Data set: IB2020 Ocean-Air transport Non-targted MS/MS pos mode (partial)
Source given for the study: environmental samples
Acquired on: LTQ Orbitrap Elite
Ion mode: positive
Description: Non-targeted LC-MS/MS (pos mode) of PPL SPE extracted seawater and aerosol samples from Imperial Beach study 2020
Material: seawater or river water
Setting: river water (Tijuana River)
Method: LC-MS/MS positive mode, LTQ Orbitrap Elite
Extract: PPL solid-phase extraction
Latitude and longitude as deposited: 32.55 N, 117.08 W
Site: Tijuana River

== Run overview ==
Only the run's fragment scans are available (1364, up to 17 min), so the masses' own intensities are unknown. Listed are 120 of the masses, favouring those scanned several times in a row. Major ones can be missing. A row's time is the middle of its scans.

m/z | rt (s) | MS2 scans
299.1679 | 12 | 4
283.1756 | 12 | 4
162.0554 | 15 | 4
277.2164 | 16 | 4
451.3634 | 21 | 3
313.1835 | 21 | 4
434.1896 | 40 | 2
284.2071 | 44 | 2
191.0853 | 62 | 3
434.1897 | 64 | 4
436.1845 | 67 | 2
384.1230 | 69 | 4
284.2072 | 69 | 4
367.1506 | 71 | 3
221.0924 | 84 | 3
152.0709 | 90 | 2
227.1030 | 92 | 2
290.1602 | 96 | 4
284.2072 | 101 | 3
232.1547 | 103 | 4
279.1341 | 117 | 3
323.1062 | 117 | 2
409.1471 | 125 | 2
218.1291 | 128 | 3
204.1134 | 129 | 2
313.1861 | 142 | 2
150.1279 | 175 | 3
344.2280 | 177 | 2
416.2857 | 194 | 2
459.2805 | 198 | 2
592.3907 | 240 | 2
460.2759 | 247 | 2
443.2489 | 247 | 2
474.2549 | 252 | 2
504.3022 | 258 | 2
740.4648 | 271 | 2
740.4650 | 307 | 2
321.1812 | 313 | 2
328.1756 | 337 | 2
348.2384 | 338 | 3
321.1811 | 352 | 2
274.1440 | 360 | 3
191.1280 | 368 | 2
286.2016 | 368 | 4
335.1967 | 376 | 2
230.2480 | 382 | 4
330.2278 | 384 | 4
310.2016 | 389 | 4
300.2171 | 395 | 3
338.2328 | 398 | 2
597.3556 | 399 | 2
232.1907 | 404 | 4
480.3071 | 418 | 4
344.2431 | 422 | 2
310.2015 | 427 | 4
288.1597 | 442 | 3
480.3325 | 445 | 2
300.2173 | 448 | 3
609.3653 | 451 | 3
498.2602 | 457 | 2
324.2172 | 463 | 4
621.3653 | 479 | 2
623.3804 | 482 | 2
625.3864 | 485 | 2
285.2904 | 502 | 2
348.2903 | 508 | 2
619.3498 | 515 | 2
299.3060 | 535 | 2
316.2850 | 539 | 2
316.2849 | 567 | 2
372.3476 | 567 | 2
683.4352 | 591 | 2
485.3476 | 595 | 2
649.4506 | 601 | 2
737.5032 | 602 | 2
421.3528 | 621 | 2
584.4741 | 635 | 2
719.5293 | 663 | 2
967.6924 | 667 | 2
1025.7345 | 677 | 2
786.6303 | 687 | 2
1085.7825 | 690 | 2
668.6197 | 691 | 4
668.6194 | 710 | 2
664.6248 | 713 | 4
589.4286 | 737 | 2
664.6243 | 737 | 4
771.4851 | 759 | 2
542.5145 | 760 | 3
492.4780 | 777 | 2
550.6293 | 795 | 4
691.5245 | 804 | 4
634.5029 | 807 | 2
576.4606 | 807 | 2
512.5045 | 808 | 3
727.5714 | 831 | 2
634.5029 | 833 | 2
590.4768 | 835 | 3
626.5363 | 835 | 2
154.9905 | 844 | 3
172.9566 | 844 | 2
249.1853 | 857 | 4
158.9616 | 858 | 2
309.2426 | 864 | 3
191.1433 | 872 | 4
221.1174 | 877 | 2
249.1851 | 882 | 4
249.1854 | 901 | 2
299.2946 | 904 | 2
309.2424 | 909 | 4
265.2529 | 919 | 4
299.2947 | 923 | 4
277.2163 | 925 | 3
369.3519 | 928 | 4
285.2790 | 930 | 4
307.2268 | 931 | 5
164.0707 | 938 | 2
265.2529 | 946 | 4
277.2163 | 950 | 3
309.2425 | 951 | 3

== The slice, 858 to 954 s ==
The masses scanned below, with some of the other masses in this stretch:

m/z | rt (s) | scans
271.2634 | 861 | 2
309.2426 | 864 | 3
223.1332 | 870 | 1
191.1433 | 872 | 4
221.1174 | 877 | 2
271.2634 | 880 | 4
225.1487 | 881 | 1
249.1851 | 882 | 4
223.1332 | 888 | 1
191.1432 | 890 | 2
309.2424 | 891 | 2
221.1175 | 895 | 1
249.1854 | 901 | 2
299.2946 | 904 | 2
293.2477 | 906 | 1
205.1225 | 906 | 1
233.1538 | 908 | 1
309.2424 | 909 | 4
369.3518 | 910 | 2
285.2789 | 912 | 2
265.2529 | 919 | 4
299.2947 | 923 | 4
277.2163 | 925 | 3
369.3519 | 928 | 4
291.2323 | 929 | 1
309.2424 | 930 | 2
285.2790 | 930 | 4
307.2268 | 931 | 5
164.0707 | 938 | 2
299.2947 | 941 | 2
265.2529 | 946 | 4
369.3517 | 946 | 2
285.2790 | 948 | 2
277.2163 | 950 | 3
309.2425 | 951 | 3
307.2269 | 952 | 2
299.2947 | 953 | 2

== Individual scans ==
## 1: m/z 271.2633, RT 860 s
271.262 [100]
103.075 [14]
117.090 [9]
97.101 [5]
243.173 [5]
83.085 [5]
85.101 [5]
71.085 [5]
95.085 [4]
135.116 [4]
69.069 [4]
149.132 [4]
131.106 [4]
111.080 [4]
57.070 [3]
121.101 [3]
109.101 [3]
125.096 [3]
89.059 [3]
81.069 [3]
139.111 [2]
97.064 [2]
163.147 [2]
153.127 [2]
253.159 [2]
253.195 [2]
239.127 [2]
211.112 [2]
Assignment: C17H35O2+; most likely C17H34O2 as [M+H]+. No structure assigned. Estimated probability 0.99. Class: Fatty Acyls.
Assigned peaks: 57.070: C4H9+ | 69.069: C5H9+ | 71.085: C5H11+ | 81.069: C6H9+ | 83.085: C6H11+ | 85.101: C6H13+ | 95.085: C7H11+ | 97.064: C6H9O+ | 97.101: C7H13+ | 103.075: C5H11O2+ | 109.101: C8H13+ | 111.080: C7H11O+ | 117.090: C6H13O2+ | 121.101: C9H13+ | 125.096: C8H13O+ | 131.106: C7H15O2+ | 135.116: C10H15+ | 139.111: C9H15O+ | 149.132: C11H17+ | 271.262: C17H35O2+ precursor
Candidates for C17H34O2 [M+H]+, with the chance of each: Methyl hexadecanoate, CCCCCCCCCCCCCCCC(=O)OC 14% | something else 86%

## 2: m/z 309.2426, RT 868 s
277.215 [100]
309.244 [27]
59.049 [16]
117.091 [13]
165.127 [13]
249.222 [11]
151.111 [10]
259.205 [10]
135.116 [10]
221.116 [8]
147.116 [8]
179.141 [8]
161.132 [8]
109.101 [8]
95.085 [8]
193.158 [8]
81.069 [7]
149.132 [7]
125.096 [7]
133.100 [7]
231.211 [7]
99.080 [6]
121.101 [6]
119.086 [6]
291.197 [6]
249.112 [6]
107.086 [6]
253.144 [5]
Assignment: Composition C19H33O3+; not identified further. Estimated probability 0.99. Class: Fatty Acyls.
Assigned peaks: 59.049: C3H7O+ | 81.069: C6H9+ | 95.085: C7H11+ | 99.080: C6H11O+ | 107.086: C8H11+ | 109.101: C8H13+ | 117.091: C6H13O2+ | 119.086: C9H11+ | 121.101: C9H13+ | 125.096: C8H13O+ | 133.100: C10H13+ | 135.116: C10H15+ | 147.116: C11H15+ | 149.132: C11H17+ | 151.111: C10H15O+ | 161.132: C12H17+ | 165.127: C11H17O+ | 193.158: C13H21O+ | 259.205: C18H27O+ | 277.215: C18H29O2+ | 309.244: C19H33O3+ precursor

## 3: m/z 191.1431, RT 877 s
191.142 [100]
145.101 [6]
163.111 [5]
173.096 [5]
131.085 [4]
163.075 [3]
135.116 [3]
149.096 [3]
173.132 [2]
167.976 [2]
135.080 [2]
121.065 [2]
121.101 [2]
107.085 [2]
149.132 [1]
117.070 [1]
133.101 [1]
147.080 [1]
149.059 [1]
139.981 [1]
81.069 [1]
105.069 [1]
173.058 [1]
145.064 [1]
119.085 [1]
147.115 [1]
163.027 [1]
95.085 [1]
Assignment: Composition C13H19O+; not identified further. Estimated probability 0.99.
Assigned peaks: 81.069: C6H9+ | 95.085: C7H11+ | 105.069: C8H9+ | 107.085: C8H11+ | 117.070: C9H9+ | 119.085: C9H11+ | 121.065: C8H9O+ | 121.101: C9H13+ | 131.085: C10H11+ | 133.101: C10H13+ | 135.080: C9H11O+ | 135.116: C10H15+ | 145.101: C11H13+ | 147.080: C10H11O+ | 147.115: C11H15+ | 149.096: C10H13O+ | 149.132: C11H17+ | 163.111: C11H15O+ | 173.132: C13H17+ | 191.142: C13H19O+ precursor

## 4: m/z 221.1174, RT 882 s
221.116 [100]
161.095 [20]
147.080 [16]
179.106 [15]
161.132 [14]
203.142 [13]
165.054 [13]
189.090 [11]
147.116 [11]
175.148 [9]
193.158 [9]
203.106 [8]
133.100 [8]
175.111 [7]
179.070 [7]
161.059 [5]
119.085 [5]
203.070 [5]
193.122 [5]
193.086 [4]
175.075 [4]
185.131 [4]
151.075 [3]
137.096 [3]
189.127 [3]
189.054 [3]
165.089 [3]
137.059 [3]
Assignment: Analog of Terrecyclic Acid (C=C1C(=O)CC2C3CCC(C(=O)O)C12CC3(C)C); mass difference -28.0313, -C2H4. Likely C13H16O3, observed as [M+H]+. The formula is firmer than the structure.
Assigned peaks: 119.085: C9H11+ | 133.100: C10H13+ | 137.059: C8H9O2+ | 147.080: C10H11O+ | 147.116: C11H15+ | 151.075: C9H11O2+ | 161.095: C11H13O+ | 165.054: C9H9O3+ | 175.075: C11H11O2+ | 175.111: C12H15O+ | 179.070: C10H11O3+ | 179.106: C11H15O2+ | 193.086: C11H13O3+ | 193.122: C12H17O2+ | 203.106: C13H15O2+ | 221.116: C13H17O3+ precursor

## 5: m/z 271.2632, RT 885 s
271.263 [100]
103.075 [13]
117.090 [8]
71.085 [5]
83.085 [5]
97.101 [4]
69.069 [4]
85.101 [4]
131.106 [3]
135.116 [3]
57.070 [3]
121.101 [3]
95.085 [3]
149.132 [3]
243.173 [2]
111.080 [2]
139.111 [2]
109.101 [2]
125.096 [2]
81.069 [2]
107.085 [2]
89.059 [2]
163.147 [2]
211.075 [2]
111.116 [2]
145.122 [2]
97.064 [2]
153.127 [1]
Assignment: C17H35O2+; most likely C17H34O2 as [M+H]+. No structure assigned. Estimated probability 0.99. Class: Fatty Acyls.
Assigned peaks: 57.070: C4H9+ | 69.069: C5H9+ | 71.085: C5H11+ | 81.069: C6H9+ | 83.085: C6H11+ | 85.101: C6H13+ | 95.085: C7H11+ | 97.064: C6H9O+ | 97.101: C7H13+ | 103.075: C5H11O2+ | 107.085: C8H11+ | 109.101: C8H13+ | 111.080: C7H11O+ | 111.116: C8H15+ | 117.090: C6H13O2+ | 121.101: C9H13+ | 125.096: C8H13O+ | 131.106: C7H15O2+ | 135.116: C10H15+ | 139.111: C9H15O+ | 145.122: C8H17O2+ | 149.132: C11H17+ | 271.263: C17H35O2+ precursor
Candidates for C17H34O2 [M+H]+, with the chance of each: Methyl hexadecanoate, CCCCCCCCCCCCCCCC(=O)OC 14% | something else 86%

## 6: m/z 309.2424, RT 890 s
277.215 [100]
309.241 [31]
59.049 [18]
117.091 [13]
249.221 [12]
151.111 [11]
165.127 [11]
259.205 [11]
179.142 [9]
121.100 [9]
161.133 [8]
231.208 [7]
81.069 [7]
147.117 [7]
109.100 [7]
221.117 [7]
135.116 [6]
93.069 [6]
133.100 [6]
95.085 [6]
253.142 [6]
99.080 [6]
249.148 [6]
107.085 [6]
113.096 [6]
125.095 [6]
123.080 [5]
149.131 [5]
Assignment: A weak lead: FA 18:3;O methyl ester, C19H32O3, [M+H]+. Estimated probability 0.68.
Assigned peaks: 59.049: C3H7O+ | 81.069: C6H9+ | 93.069: C7H9+ | 95.085: C7H11+ | 99.080: C6H11O+ | 107.085: C8H11+ | 109.100: C8H13+ | 113.096: C7H13O+ | 117.091: C6H13O2+ | 121.100: C9H13+ | 123.080: C8H11O+ | 125.095: C8H13O+ | 133.100: C10H13+ | 135.116: C10H15+ | 147.117: C11H15+ | 149.131: C11H17+ | 151.111: C10H15O+ | 165.127: C11H17O+ | 179.142: C12H19O+ | 249.221: C17H29O+ | 259.205: C18H27O+ | 277.215: C18H29O2+ | 309.241: C19H33O3+ precursor

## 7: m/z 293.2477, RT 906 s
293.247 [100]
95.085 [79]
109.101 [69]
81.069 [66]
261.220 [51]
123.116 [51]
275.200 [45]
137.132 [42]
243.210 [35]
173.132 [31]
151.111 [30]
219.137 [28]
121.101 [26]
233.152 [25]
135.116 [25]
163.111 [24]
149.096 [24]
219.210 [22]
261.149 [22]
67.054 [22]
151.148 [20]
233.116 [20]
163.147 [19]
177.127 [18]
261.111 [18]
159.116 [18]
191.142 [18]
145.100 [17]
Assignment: A weak lead: FA 18:3 methyl ester, C19H32O2, [M+H]+. Estimated probability 0.51.
Assigned peaks: 67.054: C5H7+ | 81.069: C6H9+ | 95.085: C7H11+ | 109.101: C8H13+ | 121.101: C9H13+ | 123.116: C9H15+ | 135.116: C10H15+ | 137.132: C10H17+ | 145.100: C11H13+ | 149.096: C10H13O+ | 151.111: C10H15O+ | 151.148: C11H19+ | 159.116: C12H15+ | 163.111: C11H15O+ | 163.147: C12H19+ | 177.127: C12H17O+ | 191.142: C13H19O+ | 219.210: C16H27+ | 243.210: C18H27+ | 261.220: C18H29O+ | 293.247: C19H33O2+ precursor

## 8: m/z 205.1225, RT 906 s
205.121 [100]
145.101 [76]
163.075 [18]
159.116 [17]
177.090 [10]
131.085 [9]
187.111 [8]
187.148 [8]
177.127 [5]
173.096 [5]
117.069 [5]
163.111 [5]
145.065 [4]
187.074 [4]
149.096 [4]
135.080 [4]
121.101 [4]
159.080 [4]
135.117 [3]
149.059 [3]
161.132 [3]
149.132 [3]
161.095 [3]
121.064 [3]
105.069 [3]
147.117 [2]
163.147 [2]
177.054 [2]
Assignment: Composition C13H17O2+; not identified further. Estimated probability 1.00.
Assigned peaks: 117.069: C9H9+ | 121.101: C9H13+ | 131.085: C10H11+ | 135.080: C9H11O+ | 135.117: C10H15+ | 145.065: C10H9O+ | 145.101: C11H13+ | 149.059: C9H9O2+ | 149.096: C10H13O+ | 159.080: C11H11O+ | 159.116: C12H15+ | 161.132: C12H17+ | 163.075: C10H11O2+ | 163.111: C11H15O+ | 173.096: C12H13O+ | 177.090: C11H13O2+ | 177.127: C12H17O+ | 187.111: C13H15O+ | 205.121: C13H17O2+ precursor

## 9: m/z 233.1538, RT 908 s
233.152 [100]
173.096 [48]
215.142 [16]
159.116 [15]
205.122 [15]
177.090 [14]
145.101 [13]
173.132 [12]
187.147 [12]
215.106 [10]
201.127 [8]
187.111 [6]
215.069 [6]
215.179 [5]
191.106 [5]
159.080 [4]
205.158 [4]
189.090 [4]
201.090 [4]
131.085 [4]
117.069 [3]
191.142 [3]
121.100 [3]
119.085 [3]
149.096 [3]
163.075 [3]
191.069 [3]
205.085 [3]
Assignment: Composition C15H21O2+; not identified further. Estimated probability 1.00.
Assigned peaks: 117.069: C9H9+ | 119.085: C9H11+ | 121.100: C9H13+ | 131.085: C10H11+ | 145.101: C11H13+ | 149.096: C10H13O+ | 159.080: C11H11O+ | 159.116: C12H15+ | 163.075: C10H11O2+ | 173.096: C12H13O+ | 173.132: C13H17+ | 177.090: C11H13O2+ | 187.111: C13H15O+ | 187.147: C14H19+ | 189.090: C12H13O2+ | 191.106: C12H15O2+ | 191.142: C13H19O+ | 201.127: C14H17O+ | 205.122: C13H17O2+ | 205.158: C14H21O+ | 215.142: C15H19O+ | 233.152: C15H21O2+ precursor

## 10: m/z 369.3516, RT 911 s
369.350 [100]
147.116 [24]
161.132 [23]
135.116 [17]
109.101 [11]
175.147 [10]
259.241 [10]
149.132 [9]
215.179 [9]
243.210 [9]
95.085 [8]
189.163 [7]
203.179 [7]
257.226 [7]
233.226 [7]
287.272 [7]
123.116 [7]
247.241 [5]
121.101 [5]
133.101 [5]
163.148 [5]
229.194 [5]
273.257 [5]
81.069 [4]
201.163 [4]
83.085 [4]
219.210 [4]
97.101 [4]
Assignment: Composition C27H45+; not identified further. Estimated probability 1.00. Class: Steroids and steroid derivatives.
Assigned peaks: 81.069: C6H9+ | 83.085: C6H11+ | 95.085: C7H11+ | 97.101: C7H13+ | 109.101: C8H13+ | 121.101: C9H13+ | 123.116: C9H15+ | 133.101: C10H13+ | 135.116: C10H15+ | 147.116: C11H15+ | 149.132: C11H17+ | 161.132: C12H17+ | 163.148: C12H19+ | 175.147: C13H19+ | 189.163: C14H21+ | 201.163: C15H21+ | 203.179: C15H23+ | 215.179: C16H23+ | 219.210: C16H27+ | 229.194: C17H25+ | 233.226: C17H29+ | 243.210: C18H27+ | 247.241: C18H31+ | 257.226: C19H29+ | 259.241: C19H31+ | 273.257: C20H33+ | 287.272: C21H35+ | 369.350: C27H45+ precursor

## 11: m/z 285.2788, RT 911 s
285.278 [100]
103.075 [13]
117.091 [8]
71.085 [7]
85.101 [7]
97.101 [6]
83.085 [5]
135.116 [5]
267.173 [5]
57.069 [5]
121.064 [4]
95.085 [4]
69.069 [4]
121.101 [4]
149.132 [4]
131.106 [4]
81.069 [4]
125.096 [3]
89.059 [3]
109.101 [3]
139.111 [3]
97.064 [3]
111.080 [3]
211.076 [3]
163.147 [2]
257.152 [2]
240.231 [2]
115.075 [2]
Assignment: C18H37O2+; most likely C18H36O2 as [M+H]+. No structure assigned. Estimated probability 0.97. Class: Fatty Acyls.
Assigned peaks: 57.069: C4H9+ | 69.069: C5H9+ | 71.085: C5H11+ | 81.069: C6H9+ | 83.085: C6H11+ | 85.101: C6H13+ | 95.085: C7H11+ | 97.064: C6H9O+ | 97.101: C7H13+ | 103.075: C5H11O2+ | 109.101: C8H13+ | 111.080: C7H11O+ | 115.075: C6H11O2+ | 117.091: C6H13O2+ | 121.101: C9H13+ | 125.096: C8H13O+ | 131.106: C7H15O2+ | 135.116: C10H15+ | 139.111: C9H15O+ | 149.132: C11H17+ | 285.278: C18H37O2+ precursor

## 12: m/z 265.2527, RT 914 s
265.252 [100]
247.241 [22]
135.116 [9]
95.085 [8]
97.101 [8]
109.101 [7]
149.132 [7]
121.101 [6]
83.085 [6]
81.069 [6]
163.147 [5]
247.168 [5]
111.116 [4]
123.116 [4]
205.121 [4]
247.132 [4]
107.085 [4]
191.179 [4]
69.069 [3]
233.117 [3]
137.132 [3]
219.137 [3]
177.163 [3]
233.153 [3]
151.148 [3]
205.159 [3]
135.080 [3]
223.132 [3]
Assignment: Composition C18H33O+; not identified further. Estimated probability 1.00. Class: Fatty Acyls.
Assigned peaks: 69.069: C5H9+ | 81.069: C6H9+ | 83.085: C6H11+ | 95.085: C7H11+ | 97.101: C7H13+ | 107.085: C8H11+ | 109.101: C8H13+ | 111.116: C8H15+ | 121.101: C9H13+ | 123.116: C9H15+ | 135.116: C10H15+ | 137.132: C10H17+ | 149.132: C11H17+ | 151.148: C11H19+ | 163.147: C12H19+ | 177.163: C13H21+ | 191.179: C14H23+ | 247.241: C18H31+ | 265.252: C18H33O+ precursor

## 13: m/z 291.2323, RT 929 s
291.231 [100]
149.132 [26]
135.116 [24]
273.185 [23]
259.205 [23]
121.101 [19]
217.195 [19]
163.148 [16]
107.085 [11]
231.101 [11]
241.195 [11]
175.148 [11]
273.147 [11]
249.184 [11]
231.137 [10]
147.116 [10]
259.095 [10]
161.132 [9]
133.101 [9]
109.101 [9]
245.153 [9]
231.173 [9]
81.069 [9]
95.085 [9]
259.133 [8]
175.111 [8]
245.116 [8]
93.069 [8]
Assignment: Composition C19H31O2+; not identified further. Estimated probability 1.00.
Assigned peaks: 81.069: C6H9+ | 93.069: C7H9+ | 95.085: C7H11+ | 107.085: C8H11+ | 109.101: C8H13+ | 121.101: C9H13+ | 133.101: C10H13+ | 135.116: C10H15+ | 147.116: C11H15+ | 149.132: C11H17+ | 161.132: C12H17+ | 163.148: C12H19+ | 175.111: C12H15O+ | 175.148: C13H19+ | 217.195: C16H25+ | 231.173: C16H23O+ | 241.195: C18H25+ | 249.184: C16H25O2+ | 259.205: C18H27O+ | 291.231: C19H31O2+ precursor

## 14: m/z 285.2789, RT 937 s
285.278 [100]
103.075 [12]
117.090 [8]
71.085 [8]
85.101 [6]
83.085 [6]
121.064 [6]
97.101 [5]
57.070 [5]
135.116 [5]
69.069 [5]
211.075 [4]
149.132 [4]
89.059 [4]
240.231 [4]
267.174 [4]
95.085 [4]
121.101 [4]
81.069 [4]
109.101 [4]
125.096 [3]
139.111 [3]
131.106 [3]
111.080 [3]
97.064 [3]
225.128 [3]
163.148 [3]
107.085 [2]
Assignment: C18H37O2+; most likely C18H36O2 as [M+H]+. No structure assigned. Estimated probability 0.97. Class: Fatty Acyls.
Assigned peaks: 57.070: C4H9+ | 69.069: C5H9+ | 71.085: C5H11+ | 81.069: C6H9+ | 83.085: C6H11+ | 85.101: C6H13+ | 95.085: C7H11+ | 97.064: C6H9O+ | 97.101: C7H13+ | 103.075: C5H11O2+ | 107.085: C8H11+ | 109.101: C8H13+ | 111.080: C7H11O+ | 117.090: C6H13O2+ | 121.101: C9H13+ | 125.096: C8H13O+ | 131.106: C7H15O2+ | 135.116: C10H15+ | 139.111: C9H15O+ | 149.132: C11H17+ | 285.278: C18H37O2+ precursor

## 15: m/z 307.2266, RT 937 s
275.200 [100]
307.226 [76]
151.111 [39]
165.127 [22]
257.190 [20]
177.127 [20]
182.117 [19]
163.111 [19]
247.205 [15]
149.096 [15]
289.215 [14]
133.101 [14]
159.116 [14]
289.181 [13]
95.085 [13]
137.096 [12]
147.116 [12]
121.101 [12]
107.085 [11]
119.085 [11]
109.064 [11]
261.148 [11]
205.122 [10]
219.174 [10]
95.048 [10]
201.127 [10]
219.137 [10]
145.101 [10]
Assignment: Composition C19H31O3+; not identified further. Estimated probability 1.00.
Assigned peaks: 95.048: C6H7O+ | 95.085: C7H11+ | 107.085: C8H11+ | 109.064: C7H9O+ | 119.085: C9H11+ | 121.101: C9H13+ | 133.101: C10H13+ | 137.096: C9H13O+ | 145.101: C11H13+ | 147.116: C11H15+ | 149.096: C10H13O+ | 151.111: C10H15O+ | 159.116: C12H15+ | 163.111: C11H15O+ | 165.127: C11H17O+ | 177.127: C12H17O+ | 205.122: C13H17O2+ | 219.137: C14H19O2+ | 219.174: C15H23O+ | 247.205: C17H27O+ | 257.190: C18H25O+ | 275.200: C18H27O2+ | 289.215: C19H29O2+ | 307.226: C19H31O3+ precursor

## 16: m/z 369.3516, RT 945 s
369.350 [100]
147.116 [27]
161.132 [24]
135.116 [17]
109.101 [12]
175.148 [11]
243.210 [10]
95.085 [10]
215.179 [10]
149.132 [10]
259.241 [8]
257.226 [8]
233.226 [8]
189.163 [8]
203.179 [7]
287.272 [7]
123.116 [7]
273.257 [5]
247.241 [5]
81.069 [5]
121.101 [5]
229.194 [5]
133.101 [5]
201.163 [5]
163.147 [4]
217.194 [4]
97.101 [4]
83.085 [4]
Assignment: Composition C27H45+; not identified further. Estimated probability 1.00. Class: Steroids and steroid derivatives.
Assigned peaks: 81.069: C6H9+ | 83.085: C6H11+ | 95.085: C7H11+ | 97.101: C7H13+ | 109.101: C8H13+ | 121.101: C9H13+ | 123.116: C9H15+ | 133.101: C10H13+ | 135.116: C10H15+ | 147.116: C11H15+ | 149.132: C11H17+ | 161.132: C12H17+ | 163.147: C12H19+ | 175.148: C13H19+ | 189.163: C14H21+ | 201.163: C15H21+ | 203.179: C15H23+ | 215.179: C16H23+ | 217.194: C16H25+ | 229.194: C17H25+ | 233.226: C17H29+ | 243.210: C18H27+ | 247.241: C18H31+ | 257.226: C19H29+ | 259.241: C19H31+ | 273.257: C20H33+ | 287.272: C21H35+ | 369.350: C27H45+ precursor

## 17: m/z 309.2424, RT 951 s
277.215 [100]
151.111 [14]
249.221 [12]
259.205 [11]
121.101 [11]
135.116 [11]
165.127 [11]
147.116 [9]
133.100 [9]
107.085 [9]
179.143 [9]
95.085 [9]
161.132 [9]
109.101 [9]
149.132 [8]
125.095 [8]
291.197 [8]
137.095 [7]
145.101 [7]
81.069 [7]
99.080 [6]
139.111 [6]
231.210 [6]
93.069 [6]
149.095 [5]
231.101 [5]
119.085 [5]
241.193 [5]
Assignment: Composition C19H33O3+; not identified further. Estimated probability 0.99. Class: Fatty Acyls.
Assigned peaks: 81.069: C6H9+ | 93.069: C7H9+ | 95.085: C7H11+ | 99.080: C6H11O+ | 107.085: C8H11+ | 109.101: C8H13+ | 119.085: C9H11+ | 121.101: C9H13+ | 125.095: C8H13O+ | 133.100: C10H13+ | 135.116: C10H15+ | 137.095: C9H13O+ | 139.111: C9H15O+ | 145.101: C11H13+ | 147.116: C11H15+ | 149.095: C10H13O+ | 149.132: C11H17+ | 151.111: C10H15O+ | 161.132: C12H17+ | 165.127: C11H17O+ | 179.143: C12H19O+ | 231.210: C17H27+ | 241.193: C18H25+ | 249.221: C17H29O+ | 259.205: C18H27O+ | 277.215: C18H29O2+

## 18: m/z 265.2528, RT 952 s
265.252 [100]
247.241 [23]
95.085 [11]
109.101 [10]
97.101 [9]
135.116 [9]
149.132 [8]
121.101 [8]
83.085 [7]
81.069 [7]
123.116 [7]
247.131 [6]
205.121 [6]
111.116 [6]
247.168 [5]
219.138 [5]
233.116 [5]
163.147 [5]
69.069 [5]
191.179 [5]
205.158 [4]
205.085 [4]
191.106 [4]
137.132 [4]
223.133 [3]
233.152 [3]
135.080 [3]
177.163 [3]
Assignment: Composition C18H33O+; not identified further. Estimated probability 1.00. Class: Fatty Acyls.
Assigned peaks: 69.069: C5H9+ | 81.069: C6H9+ | 83.085: C6H11+ | 95.085: C7H11+ | 97.101: C7H13+ | 109.101: C8H13+ | 111.116: C8H15+ | 121.101: C9H13+ | 123.116: C9H15+ | 135.116: C10H15+ | 137.132: C10H17+ | 149.132: C11H17+ | 163.147: C12H19+ | 177.163: C13H21+ | 191.179: C14H23+ | 247.241: C18H31+ | 265.252: C18H33O+ precursor

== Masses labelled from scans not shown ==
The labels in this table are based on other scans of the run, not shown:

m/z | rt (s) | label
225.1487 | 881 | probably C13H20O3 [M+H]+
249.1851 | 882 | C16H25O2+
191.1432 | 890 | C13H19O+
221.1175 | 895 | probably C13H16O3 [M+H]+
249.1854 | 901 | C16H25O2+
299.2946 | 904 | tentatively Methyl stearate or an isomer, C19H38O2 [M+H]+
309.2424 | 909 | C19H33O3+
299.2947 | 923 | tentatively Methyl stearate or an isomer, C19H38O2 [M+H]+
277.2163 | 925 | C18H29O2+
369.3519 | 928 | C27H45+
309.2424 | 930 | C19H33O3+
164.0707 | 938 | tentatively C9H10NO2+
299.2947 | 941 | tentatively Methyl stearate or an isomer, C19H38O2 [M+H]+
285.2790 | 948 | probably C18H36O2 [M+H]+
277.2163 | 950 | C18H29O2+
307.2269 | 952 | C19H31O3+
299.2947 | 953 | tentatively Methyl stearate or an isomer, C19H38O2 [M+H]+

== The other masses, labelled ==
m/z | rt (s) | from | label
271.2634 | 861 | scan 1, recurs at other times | probably C17H34O2 [M+H]+ (perhaps background, or a peak's tail)
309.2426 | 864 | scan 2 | C19H33O3+
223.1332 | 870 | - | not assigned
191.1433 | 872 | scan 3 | C13H19O+
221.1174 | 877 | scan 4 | probably C13H16O3 [M+H]+
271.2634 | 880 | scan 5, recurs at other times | probably C17H34O2 [M+H]+ (perhaps background, or a peak's tail)
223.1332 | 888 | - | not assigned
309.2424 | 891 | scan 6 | tentatively FA 18:3;O methyl ester, C19H32O3 [M+H]+
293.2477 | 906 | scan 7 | tentatively FA 18:3 methyl ester, C19H32O2 [M+H]+
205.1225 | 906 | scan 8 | C13H17O2+
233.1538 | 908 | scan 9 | C15H21O2+
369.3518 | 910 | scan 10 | C27H45+
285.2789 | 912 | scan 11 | probably C18H36O2 [M+H]+
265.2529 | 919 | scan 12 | C18H33O+
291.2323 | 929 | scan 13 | C19H31O2+
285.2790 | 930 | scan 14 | probably C18H36O2 [M+H]+
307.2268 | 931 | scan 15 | C19H31O3+
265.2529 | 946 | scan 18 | C18H33O+
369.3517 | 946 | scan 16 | C27H45+
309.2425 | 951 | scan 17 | C19H33O3+